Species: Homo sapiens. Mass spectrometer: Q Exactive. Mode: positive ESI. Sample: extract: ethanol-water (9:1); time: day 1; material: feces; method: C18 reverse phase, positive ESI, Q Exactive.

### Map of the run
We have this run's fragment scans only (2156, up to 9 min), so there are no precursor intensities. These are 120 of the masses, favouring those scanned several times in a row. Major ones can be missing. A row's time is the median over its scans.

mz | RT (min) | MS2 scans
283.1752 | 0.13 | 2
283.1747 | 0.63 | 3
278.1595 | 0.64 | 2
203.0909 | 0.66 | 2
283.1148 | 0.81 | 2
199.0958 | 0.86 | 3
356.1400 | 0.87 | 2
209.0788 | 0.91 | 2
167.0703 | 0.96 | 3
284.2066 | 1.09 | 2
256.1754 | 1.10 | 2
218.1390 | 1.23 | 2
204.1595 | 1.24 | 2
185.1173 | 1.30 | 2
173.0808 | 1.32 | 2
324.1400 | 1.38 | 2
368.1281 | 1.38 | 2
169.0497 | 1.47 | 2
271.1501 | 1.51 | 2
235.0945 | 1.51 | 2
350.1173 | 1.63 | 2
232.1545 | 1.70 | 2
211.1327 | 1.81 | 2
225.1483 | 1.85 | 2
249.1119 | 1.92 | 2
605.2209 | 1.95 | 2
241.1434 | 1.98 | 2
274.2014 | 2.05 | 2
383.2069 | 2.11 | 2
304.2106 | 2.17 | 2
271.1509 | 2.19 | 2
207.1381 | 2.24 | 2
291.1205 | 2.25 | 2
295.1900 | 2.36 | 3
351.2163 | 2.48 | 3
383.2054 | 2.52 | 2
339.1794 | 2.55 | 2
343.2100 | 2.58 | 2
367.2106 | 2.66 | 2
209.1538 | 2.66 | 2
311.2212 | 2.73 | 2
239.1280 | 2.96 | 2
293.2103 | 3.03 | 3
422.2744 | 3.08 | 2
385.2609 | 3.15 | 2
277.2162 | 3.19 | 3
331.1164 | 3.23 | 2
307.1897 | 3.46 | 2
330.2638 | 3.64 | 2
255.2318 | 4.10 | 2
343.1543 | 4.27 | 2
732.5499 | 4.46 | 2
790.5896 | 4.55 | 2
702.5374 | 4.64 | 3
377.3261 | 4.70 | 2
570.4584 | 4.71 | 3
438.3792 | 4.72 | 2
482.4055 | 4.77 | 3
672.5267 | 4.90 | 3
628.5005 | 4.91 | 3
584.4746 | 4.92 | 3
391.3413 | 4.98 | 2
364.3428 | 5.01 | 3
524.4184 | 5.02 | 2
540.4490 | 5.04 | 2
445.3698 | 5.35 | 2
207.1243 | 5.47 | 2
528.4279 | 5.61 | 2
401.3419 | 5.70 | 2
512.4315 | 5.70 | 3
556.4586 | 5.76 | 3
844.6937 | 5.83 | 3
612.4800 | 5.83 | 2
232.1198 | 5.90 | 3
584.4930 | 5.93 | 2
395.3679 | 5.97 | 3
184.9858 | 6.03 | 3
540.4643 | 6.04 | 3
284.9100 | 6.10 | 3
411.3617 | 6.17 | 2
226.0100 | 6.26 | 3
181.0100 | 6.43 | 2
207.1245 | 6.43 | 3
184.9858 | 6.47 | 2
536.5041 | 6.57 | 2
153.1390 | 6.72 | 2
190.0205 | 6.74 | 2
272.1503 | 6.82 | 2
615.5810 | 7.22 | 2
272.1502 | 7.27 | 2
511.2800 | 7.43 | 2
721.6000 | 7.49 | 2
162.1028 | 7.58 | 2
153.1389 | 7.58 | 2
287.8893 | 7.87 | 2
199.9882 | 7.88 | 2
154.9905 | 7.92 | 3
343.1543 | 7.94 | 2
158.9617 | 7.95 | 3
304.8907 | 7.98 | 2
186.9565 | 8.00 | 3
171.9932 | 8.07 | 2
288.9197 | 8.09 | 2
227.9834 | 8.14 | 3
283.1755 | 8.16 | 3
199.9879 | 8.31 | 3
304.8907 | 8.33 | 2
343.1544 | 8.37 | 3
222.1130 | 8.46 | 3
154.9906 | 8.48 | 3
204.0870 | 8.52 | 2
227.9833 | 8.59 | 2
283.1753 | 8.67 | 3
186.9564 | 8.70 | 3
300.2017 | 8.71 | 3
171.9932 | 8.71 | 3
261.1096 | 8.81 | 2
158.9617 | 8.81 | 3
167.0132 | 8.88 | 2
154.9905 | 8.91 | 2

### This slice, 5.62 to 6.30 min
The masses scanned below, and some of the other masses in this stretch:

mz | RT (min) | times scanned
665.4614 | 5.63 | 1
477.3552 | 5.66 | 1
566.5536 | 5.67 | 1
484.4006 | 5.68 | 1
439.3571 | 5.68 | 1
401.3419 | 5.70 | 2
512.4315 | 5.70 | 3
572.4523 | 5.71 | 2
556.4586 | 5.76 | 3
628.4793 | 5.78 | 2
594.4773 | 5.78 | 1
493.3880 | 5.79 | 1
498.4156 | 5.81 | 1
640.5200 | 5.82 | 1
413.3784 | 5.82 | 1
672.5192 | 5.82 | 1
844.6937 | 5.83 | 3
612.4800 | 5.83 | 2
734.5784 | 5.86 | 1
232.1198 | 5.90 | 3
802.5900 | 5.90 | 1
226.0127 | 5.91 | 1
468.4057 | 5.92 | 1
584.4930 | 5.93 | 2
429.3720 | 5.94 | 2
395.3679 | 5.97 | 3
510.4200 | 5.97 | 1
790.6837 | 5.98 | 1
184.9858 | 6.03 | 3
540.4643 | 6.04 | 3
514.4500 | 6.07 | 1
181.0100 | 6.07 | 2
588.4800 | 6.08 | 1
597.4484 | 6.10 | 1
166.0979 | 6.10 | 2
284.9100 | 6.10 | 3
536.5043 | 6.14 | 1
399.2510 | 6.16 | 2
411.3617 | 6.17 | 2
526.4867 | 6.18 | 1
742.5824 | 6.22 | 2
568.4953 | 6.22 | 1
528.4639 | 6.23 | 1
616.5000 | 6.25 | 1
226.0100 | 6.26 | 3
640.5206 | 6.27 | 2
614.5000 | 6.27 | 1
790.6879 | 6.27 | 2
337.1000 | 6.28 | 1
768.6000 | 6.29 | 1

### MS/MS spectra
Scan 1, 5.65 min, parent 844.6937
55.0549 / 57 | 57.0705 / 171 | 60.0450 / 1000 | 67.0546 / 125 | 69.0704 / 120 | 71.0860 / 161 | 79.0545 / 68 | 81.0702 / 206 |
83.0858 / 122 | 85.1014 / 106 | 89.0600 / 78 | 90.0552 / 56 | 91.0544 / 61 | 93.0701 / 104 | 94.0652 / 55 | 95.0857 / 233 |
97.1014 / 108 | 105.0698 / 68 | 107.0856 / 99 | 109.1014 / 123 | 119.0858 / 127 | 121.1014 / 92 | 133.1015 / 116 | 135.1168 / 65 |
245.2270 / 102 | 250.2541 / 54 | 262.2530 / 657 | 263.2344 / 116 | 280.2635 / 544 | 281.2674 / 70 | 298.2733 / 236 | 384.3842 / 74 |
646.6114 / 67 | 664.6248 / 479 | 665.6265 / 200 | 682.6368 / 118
Tentatively the lipid HexCer 42:1;O4 (C48H93NO10, [M+H]+).
Fragment ions:
682.6368 = C42H84NO5+
664.6248 = C42H82NO4+
646.6114 = C42H80NO3+
384.3842 = C24H50NO2+
298.2733 = C18H36NO2+
280.2635 = C18H34NO+
262.2530 = C18H32N+
250.2541 = C17H32N+
245.2270 = C18H29+
135.1168 = C10H15+
133.1015 = C10H13+
121.1014 = C9H13+
119.0858 = C9H11+
109.1014 = C8H13+
107.0856 = C8H11+
105.0698 = C8H9+
97.1014 = C7H13+
95.0857 = C7H11+
94.0652 = C6H8N+
93.0701 = C7H9+
91.0544 = C7H7+
90.0552 = C3H8NO2+
85.1014 = C6H13+
83.0858 = C6H11+
81.0702 = C6H9+
79.0545 = C6H7+
71.0860 = C5H11+
69.0704 = C5H9+
67.0546 = C5H7+
60.0450 = C2H6NO+
57.0705 = C4H9+
55.0549 = C4H7+

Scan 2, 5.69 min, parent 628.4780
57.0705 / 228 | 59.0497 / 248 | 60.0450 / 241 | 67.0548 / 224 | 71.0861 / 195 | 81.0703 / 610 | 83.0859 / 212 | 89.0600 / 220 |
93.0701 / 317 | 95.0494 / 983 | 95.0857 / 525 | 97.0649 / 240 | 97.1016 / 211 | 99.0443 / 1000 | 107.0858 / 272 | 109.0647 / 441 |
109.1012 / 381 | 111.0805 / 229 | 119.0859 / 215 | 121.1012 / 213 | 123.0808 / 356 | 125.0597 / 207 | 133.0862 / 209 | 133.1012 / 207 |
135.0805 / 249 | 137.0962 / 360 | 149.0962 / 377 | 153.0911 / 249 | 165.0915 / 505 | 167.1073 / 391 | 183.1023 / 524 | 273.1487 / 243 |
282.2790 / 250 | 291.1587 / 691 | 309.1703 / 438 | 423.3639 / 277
Tentative composition C35H66NO8+.
Fragment ions:
309.1703 = C17H25O5+
291.1587 = C17H23O4+
282.2790 = C18H36NO+
273.1487 = C17H21O3+
183.1023 = C10H15O3+
167.1073 = C10H15O2+
165.0915 = C10H13O2+
153.0911 = C9H13O2+
149.0962 = C10H13O+
137.0962 = C9H13O+
135.0805 = C9H11O+
133.1012 = C10H13+
125.0597 = C7H9O2+
123.0808 = C8H11O+
121.1012 = C9H13+
119.0859 = C9H11+
111.0805 = C7H11O+
109.1012 = C8H13+
109.0647 = C7H9O+
107.0858 = C8H11+
99.0443 = C5H7O2+
97.1016 = C7H13+
97.0649 = C6H9O+
95.0857 = C7H11+
95.0494 = C6H7O+
93.0701 = C7H9+
83.0859 = C6H11+
81.0703 = C6H9+
71.0861 = C5H11+
67.0548 = C5H7+
59.0497 = C3H7O+
57.0705 = C4H9+

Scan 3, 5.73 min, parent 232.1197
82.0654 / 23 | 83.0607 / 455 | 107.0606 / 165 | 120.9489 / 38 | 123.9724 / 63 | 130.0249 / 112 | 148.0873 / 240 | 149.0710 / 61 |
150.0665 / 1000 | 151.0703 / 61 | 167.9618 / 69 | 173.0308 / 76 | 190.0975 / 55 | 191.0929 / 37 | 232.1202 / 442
Likely formula C11H13N5O ([M+H]+, ion C11H14N5O+).
Fragment ions:
232.1202 = C11H14N5O+ (precursor)
190.0975 = C10H12N3O+ (CH2N2 lost)
150.0665 = C7H8N3O+ (C4H6N2 lost)
149.0710 = C8H9N2O+ (C3H5N3 lost)
148.0873 = C8H10N3+ (C3H4N2O lost)
107.0606 = C6H7N2+
83.0607 = C4H7N2+

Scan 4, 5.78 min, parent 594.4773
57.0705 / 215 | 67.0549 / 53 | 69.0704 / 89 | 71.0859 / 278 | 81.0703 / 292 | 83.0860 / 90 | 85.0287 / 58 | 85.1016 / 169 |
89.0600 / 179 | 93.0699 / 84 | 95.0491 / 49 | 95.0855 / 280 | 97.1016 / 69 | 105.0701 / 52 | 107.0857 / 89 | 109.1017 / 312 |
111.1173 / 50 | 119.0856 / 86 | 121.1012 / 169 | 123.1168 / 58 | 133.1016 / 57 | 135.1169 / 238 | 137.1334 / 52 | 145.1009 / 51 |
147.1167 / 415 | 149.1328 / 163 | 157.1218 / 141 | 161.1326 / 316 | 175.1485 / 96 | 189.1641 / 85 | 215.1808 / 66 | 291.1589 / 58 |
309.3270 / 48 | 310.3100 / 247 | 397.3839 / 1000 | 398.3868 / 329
The ion is C35H64NO6+. A better scan would help confirm this.
Fragment ions:
397.3839 = C29H49+
310.3100 = C20H40NO+
291.1589 = C17H23O4+
215.1808 = C16H23+
189.1641 = C14H21+
175.1485 = C13H19+
161.1326 = C12H17+
157.1218 = C9H17O2+
149.1328 = C11H17+
147.1167 = C11H15+
145.1009 = C11H13+
137.1334 = C10H17+
135.1169 = C10H15+
133.1016 = C10H13+
123.1168 = C9H15+
121.1012 = C9H13+
119.0856 = C9H11+
111.1173 = C8H15+
109.1017 = C8H13+
107.0857 = C8H11+
105.0701 = C8H9+
97.1016 = C7H13+
95.0855 = C7H11+
95.0491 = C6H7O+
93.0699 = C7H9+
85.1016 = C6H13+
85.0287 = C4H5O2+
83.0860 = C6H11+
81.0703 = C6H9+
71.0859 = C5H11+
69.0704 = C5H9+
67.0549 = C5H7+
57.0705 = C4H9+

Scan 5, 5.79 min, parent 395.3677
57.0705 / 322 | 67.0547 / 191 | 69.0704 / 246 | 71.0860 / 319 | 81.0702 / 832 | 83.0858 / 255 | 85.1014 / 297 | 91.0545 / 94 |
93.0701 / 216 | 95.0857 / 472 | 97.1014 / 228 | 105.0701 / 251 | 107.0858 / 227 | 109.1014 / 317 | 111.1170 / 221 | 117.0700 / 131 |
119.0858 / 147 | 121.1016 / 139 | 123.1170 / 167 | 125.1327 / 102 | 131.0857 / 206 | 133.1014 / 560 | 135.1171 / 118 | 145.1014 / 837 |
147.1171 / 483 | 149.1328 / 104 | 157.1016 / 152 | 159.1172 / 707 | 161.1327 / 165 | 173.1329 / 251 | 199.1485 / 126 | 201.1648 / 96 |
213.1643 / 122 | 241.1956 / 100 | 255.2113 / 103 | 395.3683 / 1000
Likely formula C29H50O2 ([M+H-2H2O]+, ion C29H47+). Likely class: Steroids and steroid derivatives.
Fragment ions:
395.3683 = C29H47+ (precursor)
255.2113 = C19H27+
241.1956 = C18H25+
213.1643 = C16H21+
201.1648 = C15H21+
199.1485 = C15H19+
173.1329 = C13H17+
161.1327 = C12H17+
159.1172 = C12H15+
157.1016 = C12H13+
149.1328 = C11H17+
147.1171 = C11H15+
145.1014 = C11H13+
135.1171 = C10H15+
133.1014 = C10H13+
131.0857 = C10H11+
125.1327 = C9H17+
123.1170 = C9H15+
121.1016 = C9H13+
119.0858 = C9H11+
117.0700 = C9H9+
111.1170 = C8H15+
109.1014 = C8H13+
107.0858 = C8H11+
105.0701 = C8H9+
97.1014 = C7H13+
95.0857 = C7H11+
93.0701 = C7H9+
91.0545 = C7H7+
85.1014 = C6H13+
83.0858 = C6H11+
81.0702 = C6H9+
71.0860 = C5H11+
69.0704 = C5H9+
67.0547 = C5H7+
57.0705 = C4H9+

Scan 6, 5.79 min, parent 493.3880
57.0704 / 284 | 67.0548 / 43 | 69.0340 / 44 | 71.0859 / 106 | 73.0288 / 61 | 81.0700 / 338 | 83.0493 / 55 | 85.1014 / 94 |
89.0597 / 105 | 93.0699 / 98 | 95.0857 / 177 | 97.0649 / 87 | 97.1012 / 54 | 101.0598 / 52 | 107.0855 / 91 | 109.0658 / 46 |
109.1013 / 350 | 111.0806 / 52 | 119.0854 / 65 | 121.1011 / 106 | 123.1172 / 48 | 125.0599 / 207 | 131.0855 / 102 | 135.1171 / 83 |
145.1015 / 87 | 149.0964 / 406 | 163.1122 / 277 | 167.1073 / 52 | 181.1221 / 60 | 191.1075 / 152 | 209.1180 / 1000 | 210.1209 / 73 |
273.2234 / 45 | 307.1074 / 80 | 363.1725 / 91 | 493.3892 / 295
Candidate ion formulas, none certain: C30H53O5+, score 0.77. Assuming C30H53O5+: assigned product ions: 209.1180 C12H17O3+, 191.1075 C12H15O2+, 181.1221 C11H17O2+, 167.1073 C10H15O2+, 163.1122 C11H15O+, 149.0964 C10H13O+, 145.1015 C11H13+, 135.1171 C10H15+, 131.0855 C10H11+, 125.0599 C7H9O2+, 123.1172 C9H15+, 121.1011 C9H13+, 119.0854 C9H11+, 111.0806 C7H11O+, 109.1013 C8H13+, 109.0658 C7H9O+, 107.0855 C8H11+, 101.0598 C5H9O2+, 97.1012 C7H13+, 97.0649 C6H9O+, 95.0857 C7H11+, 93.0699 C7H9+, 85.1014 C6H13+, 83.0493 C5H7O+, 81.0700 C6H9+, 73.0288 C3H5O2+, 71.0859 C5H11+, 69.0340 C4H5O+, 67.0548 C5H7+, 57.0704 C4H9+.

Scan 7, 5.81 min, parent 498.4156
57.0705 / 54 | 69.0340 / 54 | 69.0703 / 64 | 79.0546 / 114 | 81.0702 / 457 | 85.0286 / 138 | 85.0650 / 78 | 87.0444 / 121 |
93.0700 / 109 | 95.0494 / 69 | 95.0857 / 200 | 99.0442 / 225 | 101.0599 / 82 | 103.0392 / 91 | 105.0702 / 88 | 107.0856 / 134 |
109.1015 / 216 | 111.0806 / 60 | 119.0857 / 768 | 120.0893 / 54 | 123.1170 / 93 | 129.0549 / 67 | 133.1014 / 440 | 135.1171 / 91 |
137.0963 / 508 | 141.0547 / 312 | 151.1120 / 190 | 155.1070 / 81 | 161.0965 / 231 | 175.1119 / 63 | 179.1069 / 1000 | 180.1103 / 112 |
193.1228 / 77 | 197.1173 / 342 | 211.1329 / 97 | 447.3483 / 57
Tentative composition C29H56NO5+.
Fragment ions:
211.1329 = C12H19O3+
197.1173 = C11H17O3+
193.1228 = C12H17O2+
179.1069 = C11H15O2+
175.1119 = C12H15O+
161.0965 = C11H13O+
155.1070 = C9H15O2+
151.1120 = C10H15O+
141.0547 = C7H9O3+
137.0963 = C9H13O+
135.1171 = C10H15+
133.1014 = C10H13+
129.0549 = C6H9O3+
123.1170 = C9H15+
119.0857 = C9H11+
111.0806 = C7H11O+
109.1015 = C8H13+
107.0856 = C8H11+
105.0702 = C8H9+
103.0392 = C4H7O3+
101.0599 = C5H9O2+
99.0442 = C5H7O2+
95.0857 = C7H11+
95.0494 = C6H7O+
93.0700 = C7H9+
87.0444 = C4H7O2+
85.0650 = C5H9O+
85.0286 = C4H5O2+
81.0702 = C6H9+
79.0546 = C6H7+
69.0703 = C5H9+
69.0340 = C4H5O+
57.0705 = C4H9+

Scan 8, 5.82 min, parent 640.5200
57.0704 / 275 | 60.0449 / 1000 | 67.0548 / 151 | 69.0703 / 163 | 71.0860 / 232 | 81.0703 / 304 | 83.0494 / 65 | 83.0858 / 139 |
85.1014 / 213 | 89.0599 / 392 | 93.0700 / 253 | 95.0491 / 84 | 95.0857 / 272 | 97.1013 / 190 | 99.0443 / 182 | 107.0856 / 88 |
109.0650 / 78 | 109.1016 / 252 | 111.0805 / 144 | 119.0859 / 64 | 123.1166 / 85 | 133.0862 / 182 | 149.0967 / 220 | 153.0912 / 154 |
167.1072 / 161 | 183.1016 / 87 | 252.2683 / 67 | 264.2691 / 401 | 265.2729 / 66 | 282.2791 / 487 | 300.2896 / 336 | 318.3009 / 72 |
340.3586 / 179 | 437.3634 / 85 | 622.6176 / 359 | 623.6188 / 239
Small ions: 149.0967 C10H13O+, 123.1166 C9H15+, 119.0859 C9H11+, 109.1016 C8H13+, 107.0856 C8H11+, 97.1013 C7H13+, 95.0857 C7H11+, 93.0700 C7H9+, 89.0599 C4H9O2+, 85.1014 C6H13+, 83.0858 C6H11+, 83.0494 C5H7O+, 81.0703 C6H9+, 71.0860 C5H11+, 69.0703 C5H9+, 67.0548 C5H7+, 60.0449 C2H6NO+, 57.0704 C4H9+. Commonly read as 89.0599 (polyethylene glycol unit), though other structures fit.

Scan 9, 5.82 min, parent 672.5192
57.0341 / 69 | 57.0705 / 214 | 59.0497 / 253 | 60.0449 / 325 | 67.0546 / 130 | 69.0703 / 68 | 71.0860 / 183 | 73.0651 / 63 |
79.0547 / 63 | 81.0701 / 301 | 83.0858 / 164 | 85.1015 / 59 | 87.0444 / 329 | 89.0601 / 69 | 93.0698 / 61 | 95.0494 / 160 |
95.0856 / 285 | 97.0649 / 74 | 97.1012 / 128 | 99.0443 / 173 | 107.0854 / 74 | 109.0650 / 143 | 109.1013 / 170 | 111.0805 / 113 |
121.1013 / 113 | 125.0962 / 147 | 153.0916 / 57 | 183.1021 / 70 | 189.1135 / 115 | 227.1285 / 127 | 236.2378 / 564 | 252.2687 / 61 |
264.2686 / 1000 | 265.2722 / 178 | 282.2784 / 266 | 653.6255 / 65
Candidate ion formulas, none certain: C41H70NO6+, score 0.63. Assuming C41H70NO6+: fragments: 282.2784 C18H36NO+, 264.2686 C18H34N+, 252.2687 C17H34N+, 236.2378 C16H30N+, 227.1285 C12H19O4+, 189.1135 C9H17O4+, 183.1021 C10H15O3+, 153.0916 C9H13O2+, 125.0962 C8H13O+, 121.1013 C9H13+, 111.0805 C7H11O+, 109.1013 C8H13+, 109.0650 C7H9O+, 107.0854 C8H11+, 99.0443 C5H7O2+, 97.1012 C7H13+, 97.0649 C6H9O+, 95.0856 C7H11+, 95.0494 C6H7O+, 93.0698 C7H9+, 87.0444 C4H7O2+, 85.1015 C6H13+, 83.0858 C6H11+, 81.0701 C6H9+, 79.0547 C6H7+, 73.0651 C4H9O+, 71.0860 C5H11+, 69.0703 C5H9+, 67.0546 C5H7+, 59.0497 C3H7O+, 57.0705 C4H9+, 57.0341 C3H5O+.

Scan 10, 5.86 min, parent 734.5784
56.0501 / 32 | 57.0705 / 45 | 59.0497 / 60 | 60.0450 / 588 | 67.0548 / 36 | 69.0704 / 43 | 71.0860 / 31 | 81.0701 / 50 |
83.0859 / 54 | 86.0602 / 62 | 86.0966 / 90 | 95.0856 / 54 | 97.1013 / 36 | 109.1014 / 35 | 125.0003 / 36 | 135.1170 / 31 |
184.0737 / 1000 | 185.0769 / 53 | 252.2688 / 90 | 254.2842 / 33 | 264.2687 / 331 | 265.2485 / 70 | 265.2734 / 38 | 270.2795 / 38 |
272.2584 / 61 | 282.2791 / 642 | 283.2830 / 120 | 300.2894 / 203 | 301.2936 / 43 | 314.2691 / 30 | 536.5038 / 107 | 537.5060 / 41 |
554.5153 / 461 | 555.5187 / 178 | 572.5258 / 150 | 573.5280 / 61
Mass differences fit C6H10O5 to 572.5258, C6H12O6 to 554.5153. Small ions: 95.0856 C7H11+, 86.0966 C5H12N+, 86.0602 C4H8NO+, 83.0859 C6H11+, 81.0701 C6H9+, 60.0450 C2H6NO+, 59.0497 C3H7O+.

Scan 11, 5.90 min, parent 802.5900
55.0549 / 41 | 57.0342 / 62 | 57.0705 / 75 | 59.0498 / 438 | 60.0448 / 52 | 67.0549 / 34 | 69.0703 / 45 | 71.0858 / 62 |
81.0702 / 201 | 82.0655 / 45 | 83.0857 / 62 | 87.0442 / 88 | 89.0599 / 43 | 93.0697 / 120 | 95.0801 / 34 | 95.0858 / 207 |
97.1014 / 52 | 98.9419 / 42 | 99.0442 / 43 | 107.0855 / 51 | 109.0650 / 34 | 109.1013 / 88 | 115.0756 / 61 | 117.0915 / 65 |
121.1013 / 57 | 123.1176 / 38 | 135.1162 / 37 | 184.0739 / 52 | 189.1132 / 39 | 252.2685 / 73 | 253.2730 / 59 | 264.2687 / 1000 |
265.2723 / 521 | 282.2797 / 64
Small ions: 121.1013 C9H13+, 117.0915 C6H13O2+, 109.1013 C8H13+, 107.0855 C8H11+, 97.1014 C7H13+, 95.0858 C7H11+, 93.0697 C7H9+, 87.0442 C4H7O2+, 83.0857 C6H11+, 81.0702 C6H9+, 71.0858 C5H11+, 60.0448 C2H6NO+, 59.0498 C3H7O+, 57.0705 C4H9+, 57.0342 C3H5O+.

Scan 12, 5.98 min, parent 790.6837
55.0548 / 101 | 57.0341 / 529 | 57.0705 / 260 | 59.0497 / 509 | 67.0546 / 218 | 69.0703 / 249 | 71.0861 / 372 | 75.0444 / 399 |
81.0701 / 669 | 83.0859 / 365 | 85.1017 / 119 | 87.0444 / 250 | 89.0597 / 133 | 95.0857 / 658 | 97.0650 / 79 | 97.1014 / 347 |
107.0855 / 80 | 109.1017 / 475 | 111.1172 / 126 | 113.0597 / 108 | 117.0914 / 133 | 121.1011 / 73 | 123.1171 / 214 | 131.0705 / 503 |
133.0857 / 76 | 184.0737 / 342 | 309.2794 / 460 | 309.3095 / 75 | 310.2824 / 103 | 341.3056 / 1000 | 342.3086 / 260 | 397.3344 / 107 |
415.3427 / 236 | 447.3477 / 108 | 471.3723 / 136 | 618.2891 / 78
Small ions: 123.1171 C9H15+, 121.1011 C9H13+, 117.0914 C6H13O2+, 111.1172 C8H15+, 109.1017 C8H13+, 107.0855 C8H11+, 97.1014 C7H13+, 95.0857 C7H11+, 89.0597 C4H9O2+, 87.0444 C4H7O2+, 85.1017 C6H13+, 83.0859 C6H11+, 81.0701 C6H9+, 75.0444 C3H7O2+, 71.0861 C5H11+, 69.0703 C5H9+, 67.0546 C5H7+, 59.0497 C3H7O+, 57.0705 C4H9+, 57.0341 C3H5O+, 55.0548 C4H7+.

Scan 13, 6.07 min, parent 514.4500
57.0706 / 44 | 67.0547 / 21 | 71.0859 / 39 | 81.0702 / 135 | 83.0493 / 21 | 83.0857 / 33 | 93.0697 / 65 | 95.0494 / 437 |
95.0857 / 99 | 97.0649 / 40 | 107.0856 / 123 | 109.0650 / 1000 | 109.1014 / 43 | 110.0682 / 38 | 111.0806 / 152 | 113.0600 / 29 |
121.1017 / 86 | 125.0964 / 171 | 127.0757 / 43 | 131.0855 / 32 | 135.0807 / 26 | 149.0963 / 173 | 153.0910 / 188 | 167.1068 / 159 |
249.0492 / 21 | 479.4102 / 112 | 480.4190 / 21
Candidate ion formulas, none certain: C30H60NO5+, score 0.46. Small ions: 121.1017 C9H13+, 107.0856 C8H11+, 95.0857 C7H11+, 93.0697 C7H9+, 81.0702 C6H9+.

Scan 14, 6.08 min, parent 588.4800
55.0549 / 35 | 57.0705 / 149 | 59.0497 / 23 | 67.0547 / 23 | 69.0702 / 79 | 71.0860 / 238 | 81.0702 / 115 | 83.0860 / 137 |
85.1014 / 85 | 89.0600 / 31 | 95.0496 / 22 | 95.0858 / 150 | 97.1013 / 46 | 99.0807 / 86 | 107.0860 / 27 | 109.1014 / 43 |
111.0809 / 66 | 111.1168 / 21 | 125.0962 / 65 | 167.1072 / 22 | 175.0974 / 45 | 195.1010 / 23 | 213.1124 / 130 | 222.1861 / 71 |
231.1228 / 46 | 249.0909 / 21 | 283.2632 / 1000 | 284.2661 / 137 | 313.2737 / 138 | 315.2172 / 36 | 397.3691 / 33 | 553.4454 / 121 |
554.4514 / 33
Mass differences fit H2O + NH3 to 553.4454. Small ions: 111.0809 C7H11O+, 95.0858 C7H11+, 85.1014 C6H13+, 83.0860 C6H11+, 81.0702 C6H9+, 71.0860 C5H11+, 69.0702 C5H9+, 57.0705 C4H9+.

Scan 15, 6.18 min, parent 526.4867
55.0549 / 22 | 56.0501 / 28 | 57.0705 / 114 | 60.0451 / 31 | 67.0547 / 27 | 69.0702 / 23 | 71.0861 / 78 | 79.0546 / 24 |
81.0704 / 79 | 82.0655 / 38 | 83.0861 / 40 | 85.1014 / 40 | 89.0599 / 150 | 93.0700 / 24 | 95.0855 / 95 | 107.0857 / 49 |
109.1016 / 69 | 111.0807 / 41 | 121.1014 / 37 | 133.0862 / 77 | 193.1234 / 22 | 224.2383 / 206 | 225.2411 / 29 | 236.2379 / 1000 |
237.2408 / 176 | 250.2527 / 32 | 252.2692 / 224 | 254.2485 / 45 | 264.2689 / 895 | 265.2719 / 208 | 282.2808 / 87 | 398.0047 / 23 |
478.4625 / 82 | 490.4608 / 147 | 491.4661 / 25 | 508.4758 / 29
Tentative composition C32H64NO4+. A better scan would help confirm this.
Fragment ions:
490.4608 = C32H60NO2+ (2 H2O lost)
478.4625 = C31H60NO2+ (CH4O2 lost)
282.2808 = C18H36NO+
264.2689 = C18H34N+
254.2485 = C16H32NO+
252.2692 = C17H34N+
236.2379 = C16H30N+
224.2383 = C15H30N+
111.0807 = C7H11O+
109.1016 = C8H13+
107.0857 = C8H11+
95.0855 = C7H11+
85.1014 = C6H13+
83.0861 = C6H11+
81.0704 = C6H9+
71.0861 = C5H11+
57.0705 = C4H9+

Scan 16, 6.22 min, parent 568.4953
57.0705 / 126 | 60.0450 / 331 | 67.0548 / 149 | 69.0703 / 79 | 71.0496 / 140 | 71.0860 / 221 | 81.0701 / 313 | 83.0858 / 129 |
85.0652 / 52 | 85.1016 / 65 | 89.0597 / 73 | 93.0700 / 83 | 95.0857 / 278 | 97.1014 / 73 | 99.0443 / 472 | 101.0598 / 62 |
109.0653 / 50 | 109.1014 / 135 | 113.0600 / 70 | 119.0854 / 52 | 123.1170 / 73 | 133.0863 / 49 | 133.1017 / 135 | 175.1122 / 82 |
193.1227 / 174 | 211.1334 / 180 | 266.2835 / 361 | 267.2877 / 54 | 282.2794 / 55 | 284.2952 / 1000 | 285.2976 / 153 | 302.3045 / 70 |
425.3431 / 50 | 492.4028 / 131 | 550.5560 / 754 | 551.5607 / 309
Small ions: 133.1017 C10H13+, 123.1170 C9H15+, 119.0854 C9H11+, 113.0600 C6H9O2+, 109.1014 C8H13+, 109.0653 C7H9O+, 97.1014 C7H13+, 95.0857 C7H11+, 93.0700 C7H9+, 89.0597 C4H9O2+, 85.1016 C6H13+, 85.0652 C5H9O+, 83.0858 C6H11+, 81.0701 C6H9+, 71.0860 C5H11+, 71.0496 C4H7O+, 69.0703 C5H9+, 67.0548 C5H7+, 60.0450 C2H6NO+, 57.0705 C4H9+.

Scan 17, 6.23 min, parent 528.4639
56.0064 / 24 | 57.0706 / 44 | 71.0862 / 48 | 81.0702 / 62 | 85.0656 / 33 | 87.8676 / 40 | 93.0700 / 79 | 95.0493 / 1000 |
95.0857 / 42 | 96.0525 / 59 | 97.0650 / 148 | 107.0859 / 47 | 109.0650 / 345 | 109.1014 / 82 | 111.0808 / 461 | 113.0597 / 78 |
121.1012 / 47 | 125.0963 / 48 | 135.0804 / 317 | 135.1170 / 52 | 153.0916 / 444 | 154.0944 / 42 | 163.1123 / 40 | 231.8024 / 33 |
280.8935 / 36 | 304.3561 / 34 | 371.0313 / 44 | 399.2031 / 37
Tentative composition C31H62NO5+. Another ion of the same compound would help confirm this.
Fragment ions:
153.0916 = C9H13O2+
135.1170 = C10H15+
135.0804 = C9H11O+
125.0963 = C8H13O+
121.1012 = C9H13+
113.0597 = C6H9O2+
111.0808 = C7H11O+
109.1014 = C8H13+
109.0650 = C7H9O+
107.0859 = C8H11+
97.0650 = C6H9O+
95.0857 = C7H11+
95.0493 = C6H7O+
93.0700 = C7H9+
81.0702 = C6H9+
71.0862 = C5H11+
57.0706 = C4H9+

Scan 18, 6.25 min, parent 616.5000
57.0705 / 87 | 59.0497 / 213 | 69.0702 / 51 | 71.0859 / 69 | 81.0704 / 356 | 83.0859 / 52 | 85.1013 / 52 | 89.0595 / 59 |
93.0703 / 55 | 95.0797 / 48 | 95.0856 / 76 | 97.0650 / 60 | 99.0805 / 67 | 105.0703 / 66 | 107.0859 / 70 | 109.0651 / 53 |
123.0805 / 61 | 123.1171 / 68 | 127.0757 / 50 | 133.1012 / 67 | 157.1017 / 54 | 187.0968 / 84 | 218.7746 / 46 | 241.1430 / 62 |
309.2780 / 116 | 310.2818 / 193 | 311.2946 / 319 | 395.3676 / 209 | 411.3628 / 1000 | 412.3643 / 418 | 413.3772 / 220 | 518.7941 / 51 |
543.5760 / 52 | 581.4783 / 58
Small ions: 157.1017 C12H13+, 133.1012 C10H13+, 123.1171 C9H15+, 109.0651 C7H9O+, 107.0859 C8H11+, 105.0703 C8H9+, 95.0856 C7H11+, 93.0703 C7H9+, 89.0595 C4H9O2+, 85.1013 C6H13+, 83.0859 C6H11+, 81.0704 C6H9+, 71.0859 C5H11+, 69.0702 C5H9+, 59.0497 C3H7O+, 57.0705 C4H9+.

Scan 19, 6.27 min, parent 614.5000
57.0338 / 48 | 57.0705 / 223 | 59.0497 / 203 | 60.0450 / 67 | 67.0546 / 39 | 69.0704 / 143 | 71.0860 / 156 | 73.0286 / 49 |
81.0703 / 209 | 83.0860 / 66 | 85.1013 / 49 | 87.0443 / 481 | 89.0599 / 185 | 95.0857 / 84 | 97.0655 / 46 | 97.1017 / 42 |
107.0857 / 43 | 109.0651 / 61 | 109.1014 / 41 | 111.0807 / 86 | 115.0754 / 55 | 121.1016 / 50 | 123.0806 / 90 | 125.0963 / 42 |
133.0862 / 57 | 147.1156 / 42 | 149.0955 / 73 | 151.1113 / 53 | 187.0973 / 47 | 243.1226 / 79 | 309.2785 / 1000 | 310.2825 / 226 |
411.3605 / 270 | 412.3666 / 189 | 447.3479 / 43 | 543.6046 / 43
Small ions: 121.1016 C9H13+, 109.0651 C7H9O+, 95.0857 C7H11+, 89.0599 C4H9O2+, 87.0443 C4H7O2+, 83.0860 C6H11+, 81.0703 C6H9+, 71.0860 C5H11+, 69.0704 C5H9+, 60.0450 C2H6NO+, 59.0497 C3H7O+, 57.0705 C4H9+. Commonly read as 89.0599 (polyethylene glycol unit), though other structures fit.

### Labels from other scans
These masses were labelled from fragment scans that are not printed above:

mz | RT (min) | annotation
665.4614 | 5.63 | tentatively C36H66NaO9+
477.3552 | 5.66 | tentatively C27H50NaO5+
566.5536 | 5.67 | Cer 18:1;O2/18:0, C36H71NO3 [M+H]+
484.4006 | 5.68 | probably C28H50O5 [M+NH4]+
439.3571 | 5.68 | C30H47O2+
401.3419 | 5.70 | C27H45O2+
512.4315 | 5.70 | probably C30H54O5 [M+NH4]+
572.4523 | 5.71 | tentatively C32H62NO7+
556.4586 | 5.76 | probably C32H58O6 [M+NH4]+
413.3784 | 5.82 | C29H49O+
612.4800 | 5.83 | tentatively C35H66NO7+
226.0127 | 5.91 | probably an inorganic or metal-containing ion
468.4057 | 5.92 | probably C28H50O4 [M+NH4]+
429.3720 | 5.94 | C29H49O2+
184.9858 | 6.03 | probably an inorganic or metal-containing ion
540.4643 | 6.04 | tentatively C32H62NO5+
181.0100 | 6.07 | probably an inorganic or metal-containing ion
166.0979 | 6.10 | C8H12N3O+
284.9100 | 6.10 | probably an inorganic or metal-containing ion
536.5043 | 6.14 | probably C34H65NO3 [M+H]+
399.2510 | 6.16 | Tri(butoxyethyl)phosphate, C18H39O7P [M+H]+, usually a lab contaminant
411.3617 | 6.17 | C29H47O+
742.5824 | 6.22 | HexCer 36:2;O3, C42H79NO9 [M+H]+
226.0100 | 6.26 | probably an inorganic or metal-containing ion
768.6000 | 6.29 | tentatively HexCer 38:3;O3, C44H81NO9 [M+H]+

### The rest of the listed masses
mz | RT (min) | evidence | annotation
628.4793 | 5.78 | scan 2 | tentatively C35H66NO8+
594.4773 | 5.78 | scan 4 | probably C35H64NO6+
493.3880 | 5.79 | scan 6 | not assigned
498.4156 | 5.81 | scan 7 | tentatively C29H56NO5+
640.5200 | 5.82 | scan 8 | not assigned
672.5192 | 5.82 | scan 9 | not assigned
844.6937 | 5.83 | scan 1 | tentatively HexCer 42:1;O4, C48H93NO10 [M+H]+
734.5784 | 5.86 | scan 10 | not assigned
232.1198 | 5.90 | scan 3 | probably C11H13N5O [M+H]+
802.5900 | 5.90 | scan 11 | not assigned
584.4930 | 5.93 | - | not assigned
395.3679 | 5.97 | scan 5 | probably C29H50O2 [M+H-2H2O]+
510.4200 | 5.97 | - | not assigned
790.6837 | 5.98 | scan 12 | not assigned
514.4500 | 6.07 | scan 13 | not assigned
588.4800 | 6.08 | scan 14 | not assigned
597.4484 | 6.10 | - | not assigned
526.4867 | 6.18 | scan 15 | tentatively C32H64NO4+
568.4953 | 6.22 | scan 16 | not assigned
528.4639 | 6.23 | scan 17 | tentatively C31H62NO5+
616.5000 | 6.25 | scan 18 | not assigned
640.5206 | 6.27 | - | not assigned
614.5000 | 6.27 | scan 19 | not assigned
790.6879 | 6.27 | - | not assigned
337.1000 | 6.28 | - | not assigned